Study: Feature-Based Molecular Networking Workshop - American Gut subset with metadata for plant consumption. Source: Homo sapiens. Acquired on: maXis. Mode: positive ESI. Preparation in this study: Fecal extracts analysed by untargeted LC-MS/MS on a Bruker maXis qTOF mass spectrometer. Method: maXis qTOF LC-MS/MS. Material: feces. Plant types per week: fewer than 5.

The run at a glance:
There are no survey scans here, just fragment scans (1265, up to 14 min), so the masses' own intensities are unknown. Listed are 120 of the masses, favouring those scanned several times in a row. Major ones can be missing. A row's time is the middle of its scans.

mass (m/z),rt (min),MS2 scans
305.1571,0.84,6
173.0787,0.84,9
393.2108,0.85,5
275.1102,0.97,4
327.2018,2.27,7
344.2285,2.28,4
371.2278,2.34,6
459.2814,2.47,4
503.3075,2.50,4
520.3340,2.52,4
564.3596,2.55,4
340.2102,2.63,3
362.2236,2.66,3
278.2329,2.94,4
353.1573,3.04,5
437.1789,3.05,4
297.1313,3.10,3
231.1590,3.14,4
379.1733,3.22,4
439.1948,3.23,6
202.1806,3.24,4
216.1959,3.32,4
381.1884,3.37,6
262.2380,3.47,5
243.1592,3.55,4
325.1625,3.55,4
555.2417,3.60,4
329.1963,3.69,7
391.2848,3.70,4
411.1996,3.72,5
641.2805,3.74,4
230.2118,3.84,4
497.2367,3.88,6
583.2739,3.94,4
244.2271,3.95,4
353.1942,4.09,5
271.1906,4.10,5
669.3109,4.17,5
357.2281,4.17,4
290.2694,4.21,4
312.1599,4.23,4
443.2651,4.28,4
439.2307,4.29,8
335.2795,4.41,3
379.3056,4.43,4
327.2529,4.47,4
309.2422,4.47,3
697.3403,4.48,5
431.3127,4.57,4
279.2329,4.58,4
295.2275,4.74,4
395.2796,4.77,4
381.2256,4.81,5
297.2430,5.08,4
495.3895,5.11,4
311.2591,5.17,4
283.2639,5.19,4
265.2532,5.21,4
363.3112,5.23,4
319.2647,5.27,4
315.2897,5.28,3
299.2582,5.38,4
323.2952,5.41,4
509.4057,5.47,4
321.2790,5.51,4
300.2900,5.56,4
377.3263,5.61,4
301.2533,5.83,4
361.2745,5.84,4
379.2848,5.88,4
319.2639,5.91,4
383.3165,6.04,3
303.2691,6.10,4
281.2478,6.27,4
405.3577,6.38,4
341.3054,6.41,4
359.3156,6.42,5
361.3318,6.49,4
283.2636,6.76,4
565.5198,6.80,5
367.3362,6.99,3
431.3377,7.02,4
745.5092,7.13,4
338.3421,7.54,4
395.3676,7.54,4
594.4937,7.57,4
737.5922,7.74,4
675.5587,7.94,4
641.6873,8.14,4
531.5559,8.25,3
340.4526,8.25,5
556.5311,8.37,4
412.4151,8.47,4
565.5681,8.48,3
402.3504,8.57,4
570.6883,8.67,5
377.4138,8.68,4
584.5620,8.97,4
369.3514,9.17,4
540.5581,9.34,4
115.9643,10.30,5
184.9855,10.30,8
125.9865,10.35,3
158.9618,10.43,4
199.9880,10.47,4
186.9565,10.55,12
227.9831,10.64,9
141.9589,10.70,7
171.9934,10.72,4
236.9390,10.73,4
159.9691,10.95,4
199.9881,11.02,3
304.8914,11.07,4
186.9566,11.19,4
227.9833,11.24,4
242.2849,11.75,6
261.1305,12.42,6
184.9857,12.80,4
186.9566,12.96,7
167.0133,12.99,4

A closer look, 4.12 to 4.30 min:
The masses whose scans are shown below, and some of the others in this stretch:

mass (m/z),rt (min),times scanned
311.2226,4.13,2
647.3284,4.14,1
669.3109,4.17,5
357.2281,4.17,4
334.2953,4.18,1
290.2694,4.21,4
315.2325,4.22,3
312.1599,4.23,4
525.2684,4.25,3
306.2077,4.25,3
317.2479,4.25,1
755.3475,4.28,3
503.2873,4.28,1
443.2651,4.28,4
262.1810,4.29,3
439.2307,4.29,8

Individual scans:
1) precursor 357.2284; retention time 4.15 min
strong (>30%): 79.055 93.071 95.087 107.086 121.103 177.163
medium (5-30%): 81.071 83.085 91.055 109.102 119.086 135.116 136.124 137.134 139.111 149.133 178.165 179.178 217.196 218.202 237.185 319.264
Ion C19H33O6+, likely [M+H]+ of C19H32O6; structure open.

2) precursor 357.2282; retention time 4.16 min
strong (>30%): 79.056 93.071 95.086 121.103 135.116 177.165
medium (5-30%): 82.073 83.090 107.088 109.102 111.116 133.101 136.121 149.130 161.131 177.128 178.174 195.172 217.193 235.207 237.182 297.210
Neutral losses: C6H12O6 to 177.165. By mass alone: 133.101 C10H13+, 109.102 C8H13+, 95.086 C7H11+, 93.071 C7H9+. No confident formula. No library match.

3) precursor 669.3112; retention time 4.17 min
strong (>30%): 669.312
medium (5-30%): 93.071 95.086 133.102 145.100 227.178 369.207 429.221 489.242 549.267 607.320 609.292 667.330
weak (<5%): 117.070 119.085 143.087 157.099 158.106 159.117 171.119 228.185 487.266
Ion formula probably C31H50NaO14+. Confidence 0.71.
Assigned peaks: 93.071: C7H9+ | 95.086: C7H11+ | 117.070: C9H9+ | 119.085: C9H11+ | 133.102: C10H13+ | 143.087: C11H11+ | 159.117: C12H15+ | 369.207: C21H30NaO4+ | 487.266: C26H40NaO7+ | 669.312: precursor

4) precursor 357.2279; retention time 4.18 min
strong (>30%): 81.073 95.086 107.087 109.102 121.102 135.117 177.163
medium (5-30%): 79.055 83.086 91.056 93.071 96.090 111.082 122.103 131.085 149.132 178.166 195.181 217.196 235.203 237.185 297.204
Ion C19H33O6+, likely [M+H]+ of C19H32O6; structure open. Confidence 0.95.
Assigned peaks: 79.055: C6H7+ | 83.086: C6H11+ | 93.071: C7H9+ | 95.086: C7H11+ | 107.087: C8H11+ | 109.102: C8H13+ | 121.102: C9H13+ | 131.085: C10H11+ | 135.117: C10H15+ | 149.132: C11H17+ | 217.196: C16H25+ | 237.185: C15H25O2+

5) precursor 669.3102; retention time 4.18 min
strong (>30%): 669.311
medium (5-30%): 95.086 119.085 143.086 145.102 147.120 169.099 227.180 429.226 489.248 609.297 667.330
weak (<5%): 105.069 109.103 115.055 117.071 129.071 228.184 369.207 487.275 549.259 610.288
Ion formula probably C31H50NaO14+. A better scan would help confirm this. Confidence 0.70.
Assigned peaks: 95.086: C7H11+ | 105.069: C8H9+ | 115.055: C9H7+ | 117.071: C9H9+ | 119.085: C9H11+ | 129.071: C10H9+ | 143.086: C11H11+ | 145.102: C11H13+ | 227.180: C17H23+ | 369.207: C21H30NaO4+ | 429.226: C23H34NaO6+ | 487.275: C21H43O12+ | 489.248: C25H38NaO8+ | 549.259: C25H41O13+ | 669.311: precursor

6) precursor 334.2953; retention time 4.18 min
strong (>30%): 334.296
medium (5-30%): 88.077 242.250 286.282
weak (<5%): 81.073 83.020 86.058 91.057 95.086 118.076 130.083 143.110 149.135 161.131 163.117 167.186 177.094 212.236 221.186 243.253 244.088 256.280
Ion formula probably C18H40NO4+.

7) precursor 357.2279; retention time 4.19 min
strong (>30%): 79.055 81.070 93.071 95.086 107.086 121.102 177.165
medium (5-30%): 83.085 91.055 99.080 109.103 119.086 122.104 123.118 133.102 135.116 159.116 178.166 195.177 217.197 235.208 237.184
Ion C19H33O6+, likely [M+H]+ of C19H32O6; structure open. Confidence 0.94.
Assigned peaks: 79.055: C6H7+ | 81.070: C6H9+ | 83.085: C6H11+ | 91.055: C7H7+ | 95.086: C7H11+ | 99.080: C6H11O+ | 107.086: C8H11+ | 109.103: C8H13+ | 119.086: C9H11+ | 121.102: C9H13+ | 123.118: C9H15+ | 133.102: C10H13+ | 177.165: C13H21+ | 217.197: C16H25+ | 237.184: C15H25O2+

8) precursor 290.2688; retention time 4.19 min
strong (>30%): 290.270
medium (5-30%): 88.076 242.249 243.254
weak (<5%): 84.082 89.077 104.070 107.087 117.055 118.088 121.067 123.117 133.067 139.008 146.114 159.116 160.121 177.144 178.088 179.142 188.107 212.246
Ion formula probably C16H36NO3+. Confidence 0.50.
Assigned peaks: 84.082: C5H10N+ | 88.076: C4H10NO+ | 107.087: C8H11+ | 117.055: C5H9O3+ | 118.088: C5H12NO2+ | 123.117: C9H15+ | 242.249: C15H32NO+ (loss of CH4O2) | 290.270: precursor
Chance of each structure for C16H36NO3 [M]+: 43% dodecyl-hydroxy-bis(2-hydroxyethyl)azanium, CCCCCCCCCCCC[N+](O)(CCO)CCO | 57% not listed

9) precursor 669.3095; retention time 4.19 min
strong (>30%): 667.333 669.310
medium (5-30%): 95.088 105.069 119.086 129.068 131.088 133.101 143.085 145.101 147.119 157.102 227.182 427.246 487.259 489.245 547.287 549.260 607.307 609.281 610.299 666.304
Ion formula probably C31H50NaO14+. A better scan would help confirm this.

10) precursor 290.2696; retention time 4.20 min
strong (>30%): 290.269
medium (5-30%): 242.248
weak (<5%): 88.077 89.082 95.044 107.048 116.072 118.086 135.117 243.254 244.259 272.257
Ion formula probably C16H36NO3+. Confidence 0.50.
Assigned peaks: 88.077: C4H10NO+ | 118.086: C5H12NO2+ | 135.117: C10H15+ | 242.248: C15H32NO+ (loss of CH4O2) | 272.257: C16H34NO2+ (loss of H2O) | 290.269: precursor
Chance of each structure for C16H36NO3 [M]+: 43% dodecyl-hydroxy-bis(2-hydroxyethyl)azanium, CCCCCCCCCCCC[N+](O)(CCO)CCO | 57% not listed

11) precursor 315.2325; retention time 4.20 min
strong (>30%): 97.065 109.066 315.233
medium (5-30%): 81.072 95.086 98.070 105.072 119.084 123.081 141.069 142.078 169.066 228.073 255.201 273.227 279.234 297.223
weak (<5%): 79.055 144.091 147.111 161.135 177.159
[M+H]+ of C21H30O2; best candidate, uncertain: progesterone, CC(=O)C1CCC2C3CCC4=CC(=O)CCC4(C)C3CCC12C. Confidence 0.63. Class: Steroids and steroid derivatives.
Assigned peaks: 79.055: C6H7+ | 95.086: C7H11+ | 97.065: C6H9O+ | 109.066: C7H9O+ | 123.081: C8H11O+ | 142.078: C11H10+• | 169.066: C12H9O+ | 297.223: C21H29O+ (loss of H2O) | 315.233: precursor
Chance of each structure for C21H30O2 [M+H]+: 63% progesterone, CC(=O)C1CCC2C3CCC4=CC(=O)CCC4(C)C3CCC12C | 8% C=C1CCC(O)CC1=CC=C1CCCC2(C)C(C(C)=O)CCC12 | 4% CC1OC12CCC1C3CCC4=CC(=O)CCC4(C)C3CCC12C | 3% CC12CCC(=O)C=C1CCC1C2CCC2(C)C1CCC21CC1O | 22% not listed

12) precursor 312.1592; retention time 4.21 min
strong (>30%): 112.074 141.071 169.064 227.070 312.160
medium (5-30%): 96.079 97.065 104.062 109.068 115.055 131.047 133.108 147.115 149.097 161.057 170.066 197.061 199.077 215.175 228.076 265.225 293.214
Ion formula C19H22NO3+; adduct and structure open. Confidence 1.00. Class: Benzodioxoles.
Assigned peaks: 97.065: C6H9O+ | 104.062: C8H8+• | 115.055: C9H7+ | 141.071: C11H9+ | 149.097: C10H13O+ | 169.064: C12H9O+ | 197.061: C13H9O2+ | 199.077: C13H11O2+ | 227.070: C14H11O3+ (loss of C5H11N) | 312.160: precursor

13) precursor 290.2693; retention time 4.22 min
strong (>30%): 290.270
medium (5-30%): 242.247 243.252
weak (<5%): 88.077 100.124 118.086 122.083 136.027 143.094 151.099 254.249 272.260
Ion C16H36NO3+, likely [M+H]+ of C16H35NO3; structure open. Confidence 0.81. Class: Organonitrogen compounds.
Assigned peaks: 88.077: C4H10NO+ | 118.086: C5H12NO2+ | 122.083: C4H12NO3+ | 242.247: C15H32NO+ (loss of CH4O2) | 254.249: C16H32NO+ (loss of 2 H2O) | 272.260: C16H34NO2+ (loss of H2O) | 290.270: precursor
Chance of each structure for C16H35NO3 [M+H]+: 46% N,N-bis(2-hydroxyethyl)dodecan-1-amine oxide, CCCCCCCCCCCC[N+]([O-])(CCO)CCO | 54% not listed

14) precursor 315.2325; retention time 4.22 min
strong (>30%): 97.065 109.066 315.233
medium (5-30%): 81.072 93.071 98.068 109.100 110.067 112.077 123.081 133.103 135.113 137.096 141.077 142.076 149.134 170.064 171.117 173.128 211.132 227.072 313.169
Ion formula C21H31O2+; adduct and structure open. Confidence 1.00. Class: Steroids and steroid derivatives.
Assigned peaks: 93.071: C7H9+ | 97.065: C6H9O+ | 109.066: C7H9O+ | 123.081: C8H11O+ | 133.103: C10H13+ | 137.096: C9H13O+ | 149.134: C11H17+ | 171.117: C13H15+ | 315.233: precursor

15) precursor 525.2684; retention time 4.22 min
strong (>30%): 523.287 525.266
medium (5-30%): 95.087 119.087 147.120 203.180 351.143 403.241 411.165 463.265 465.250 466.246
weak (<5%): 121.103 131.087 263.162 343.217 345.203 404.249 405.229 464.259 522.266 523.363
Neutral losses: C2H4O2 to 465.250. By mass alone: 119.087 C9H11+. No confident formula. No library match.

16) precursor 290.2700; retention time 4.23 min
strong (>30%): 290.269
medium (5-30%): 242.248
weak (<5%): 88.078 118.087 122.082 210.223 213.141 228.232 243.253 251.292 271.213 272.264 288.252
Ion C16H36NO3+, likely [M+H]+ of C16H35NO3; structure open. Confidence 0.79. Class: Organonitrogen compounds.
Assigned peaks: 118.087: C5H12NO2+ | 122.082: C4H12NO3+ | 210.223: C14H28N+ | 228.232: C14H30NO+ (loss of C2H6O2) | 242.248: C15H32NO+ (loss of CH4O2) | 290.269: precursor
Chance of each structure for C16H35NO3 [M+H]+: 46% N,N-bis(2-hydroxyethyl)dodecan-1-amine oxide, CCCCCCCCCCCC[N+]([O-])(CCO)CCO | 54% not listed

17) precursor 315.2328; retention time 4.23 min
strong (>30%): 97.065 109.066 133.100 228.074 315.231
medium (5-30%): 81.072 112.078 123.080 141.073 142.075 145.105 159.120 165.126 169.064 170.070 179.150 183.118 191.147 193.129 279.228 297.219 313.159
Ion C21H31O2+, likely [M+H]+ of C21H30O2; structure open.

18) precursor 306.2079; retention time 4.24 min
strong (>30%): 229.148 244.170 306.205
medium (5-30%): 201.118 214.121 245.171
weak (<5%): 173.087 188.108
Ion C18H28NO3+, likely [M+H]+ of C18H27NO3; structure open. Confidence 0.79.
Assigned peaks: 229.148: C15H19NO+• | 244.170: C16H22NO+ (loss of C2H6O2) | 306.205: precursor

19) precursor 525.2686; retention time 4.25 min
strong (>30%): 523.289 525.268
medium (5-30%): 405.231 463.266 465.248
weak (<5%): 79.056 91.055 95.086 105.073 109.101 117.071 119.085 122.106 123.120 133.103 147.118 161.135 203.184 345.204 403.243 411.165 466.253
Neutral losses: C2H4O2 to 465.248. By mass alone: 147.118 C11H15+, 133.103 C10H13+, 109.101 C8H13+, 95.086 C7H11+, 91.055 C7H7+. No confident formula. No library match.

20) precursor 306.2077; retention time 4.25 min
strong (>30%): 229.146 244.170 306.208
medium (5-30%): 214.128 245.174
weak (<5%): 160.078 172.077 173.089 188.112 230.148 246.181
Ranked ion formulas (unconfirmed): C18H28NO3+, score 0.20. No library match.

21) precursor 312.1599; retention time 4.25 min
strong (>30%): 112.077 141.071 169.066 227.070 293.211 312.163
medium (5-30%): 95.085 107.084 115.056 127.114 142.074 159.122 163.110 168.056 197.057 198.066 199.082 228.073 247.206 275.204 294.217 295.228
[M+H]+ of C19H21NO3; best candidate, uncertain: Piperettine, O=C(C=CC=CC=Cc1ccc2c(c1)OCO2)N1CCCCC1. Confidence 0.65. Class: Benzodioxoles. A better scan would help confirm this.
Assigned peaks: 95.085: C7H11+ | 112.077: C6H10NO+ | 141.071: C11H9+ | 169.066: C12H9O+ | 227.070: C14H11O3+ (loss of C5H11N) | 312.163: precursor
Chance of each structure for C19H21NO3 [M+H]+: 65% Piperettine, O=C(C=CC=CC=Cc1ccc2c(c1)OCO2)N1CCCCC1 | 35% not listed

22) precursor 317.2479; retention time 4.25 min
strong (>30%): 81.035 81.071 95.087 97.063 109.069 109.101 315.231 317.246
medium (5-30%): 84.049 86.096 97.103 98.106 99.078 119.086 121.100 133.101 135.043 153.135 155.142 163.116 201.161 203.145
By mass alone: 119.086 C9H11+, 109.101 C8H13+, 95.087 C7H11+, 86.096 C5H12N+, 81.071 C6H9+, 81.035 C5H5O+. Often a marker: 86.096 (leucine or isoleucine immonium); isomers are possible. No confident formula. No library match.

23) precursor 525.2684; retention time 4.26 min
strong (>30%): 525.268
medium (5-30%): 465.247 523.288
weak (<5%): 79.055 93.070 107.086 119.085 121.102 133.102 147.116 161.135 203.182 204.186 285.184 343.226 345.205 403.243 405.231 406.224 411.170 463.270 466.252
Neutral losses: C2H4O2 to 465.247, C6H12O6 to 345.205. By mass alone: 133.102 C10H13+, 121.102 C9H13+, 107.086 C8H11+, 93.070 C7H9+, 79.055 C6H7+. No confident formula. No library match.

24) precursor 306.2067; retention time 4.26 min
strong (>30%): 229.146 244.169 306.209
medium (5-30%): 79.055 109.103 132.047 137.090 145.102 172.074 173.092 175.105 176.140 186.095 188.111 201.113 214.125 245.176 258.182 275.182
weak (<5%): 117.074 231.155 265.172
Ion C18H28NO3+, likely [M+H]+ of C18H27NO3; structure open. Confidence 0.77.
Assigned peaks: 79.055: C6H7+ | 145.102: C11H13+ | 229.146: C15H19NO+• | 244.169: C16H22NO+ (loss of C2H6O2) | 245.176: C16H23NO+• | 306.209: precursor

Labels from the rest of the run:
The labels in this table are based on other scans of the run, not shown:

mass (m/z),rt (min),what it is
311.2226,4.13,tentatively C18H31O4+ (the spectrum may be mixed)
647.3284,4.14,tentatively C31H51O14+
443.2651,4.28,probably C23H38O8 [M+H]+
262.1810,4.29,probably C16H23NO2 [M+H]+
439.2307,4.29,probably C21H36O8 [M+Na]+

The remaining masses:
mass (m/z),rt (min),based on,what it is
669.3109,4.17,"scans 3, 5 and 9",tentatively C31H50NaO14+
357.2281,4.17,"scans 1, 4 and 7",probably C19H32O6 [M+H]+
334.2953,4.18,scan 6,tentatively C18H40NO4+
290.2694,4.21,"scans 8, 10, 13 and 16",probably C16H35NO3 [M+H]+
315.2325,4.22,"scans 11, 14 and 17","tentatively progesterone, C21H30O2 [M+H]+"
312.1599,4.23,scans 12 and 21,"tentatively Piperettine, C19H21NO3 [M+H]+"
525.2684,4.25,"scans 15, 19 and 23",not assigned
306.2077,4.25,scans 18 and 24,probably C18H27NO3 [M+H]+
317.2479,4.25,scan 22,not assigned
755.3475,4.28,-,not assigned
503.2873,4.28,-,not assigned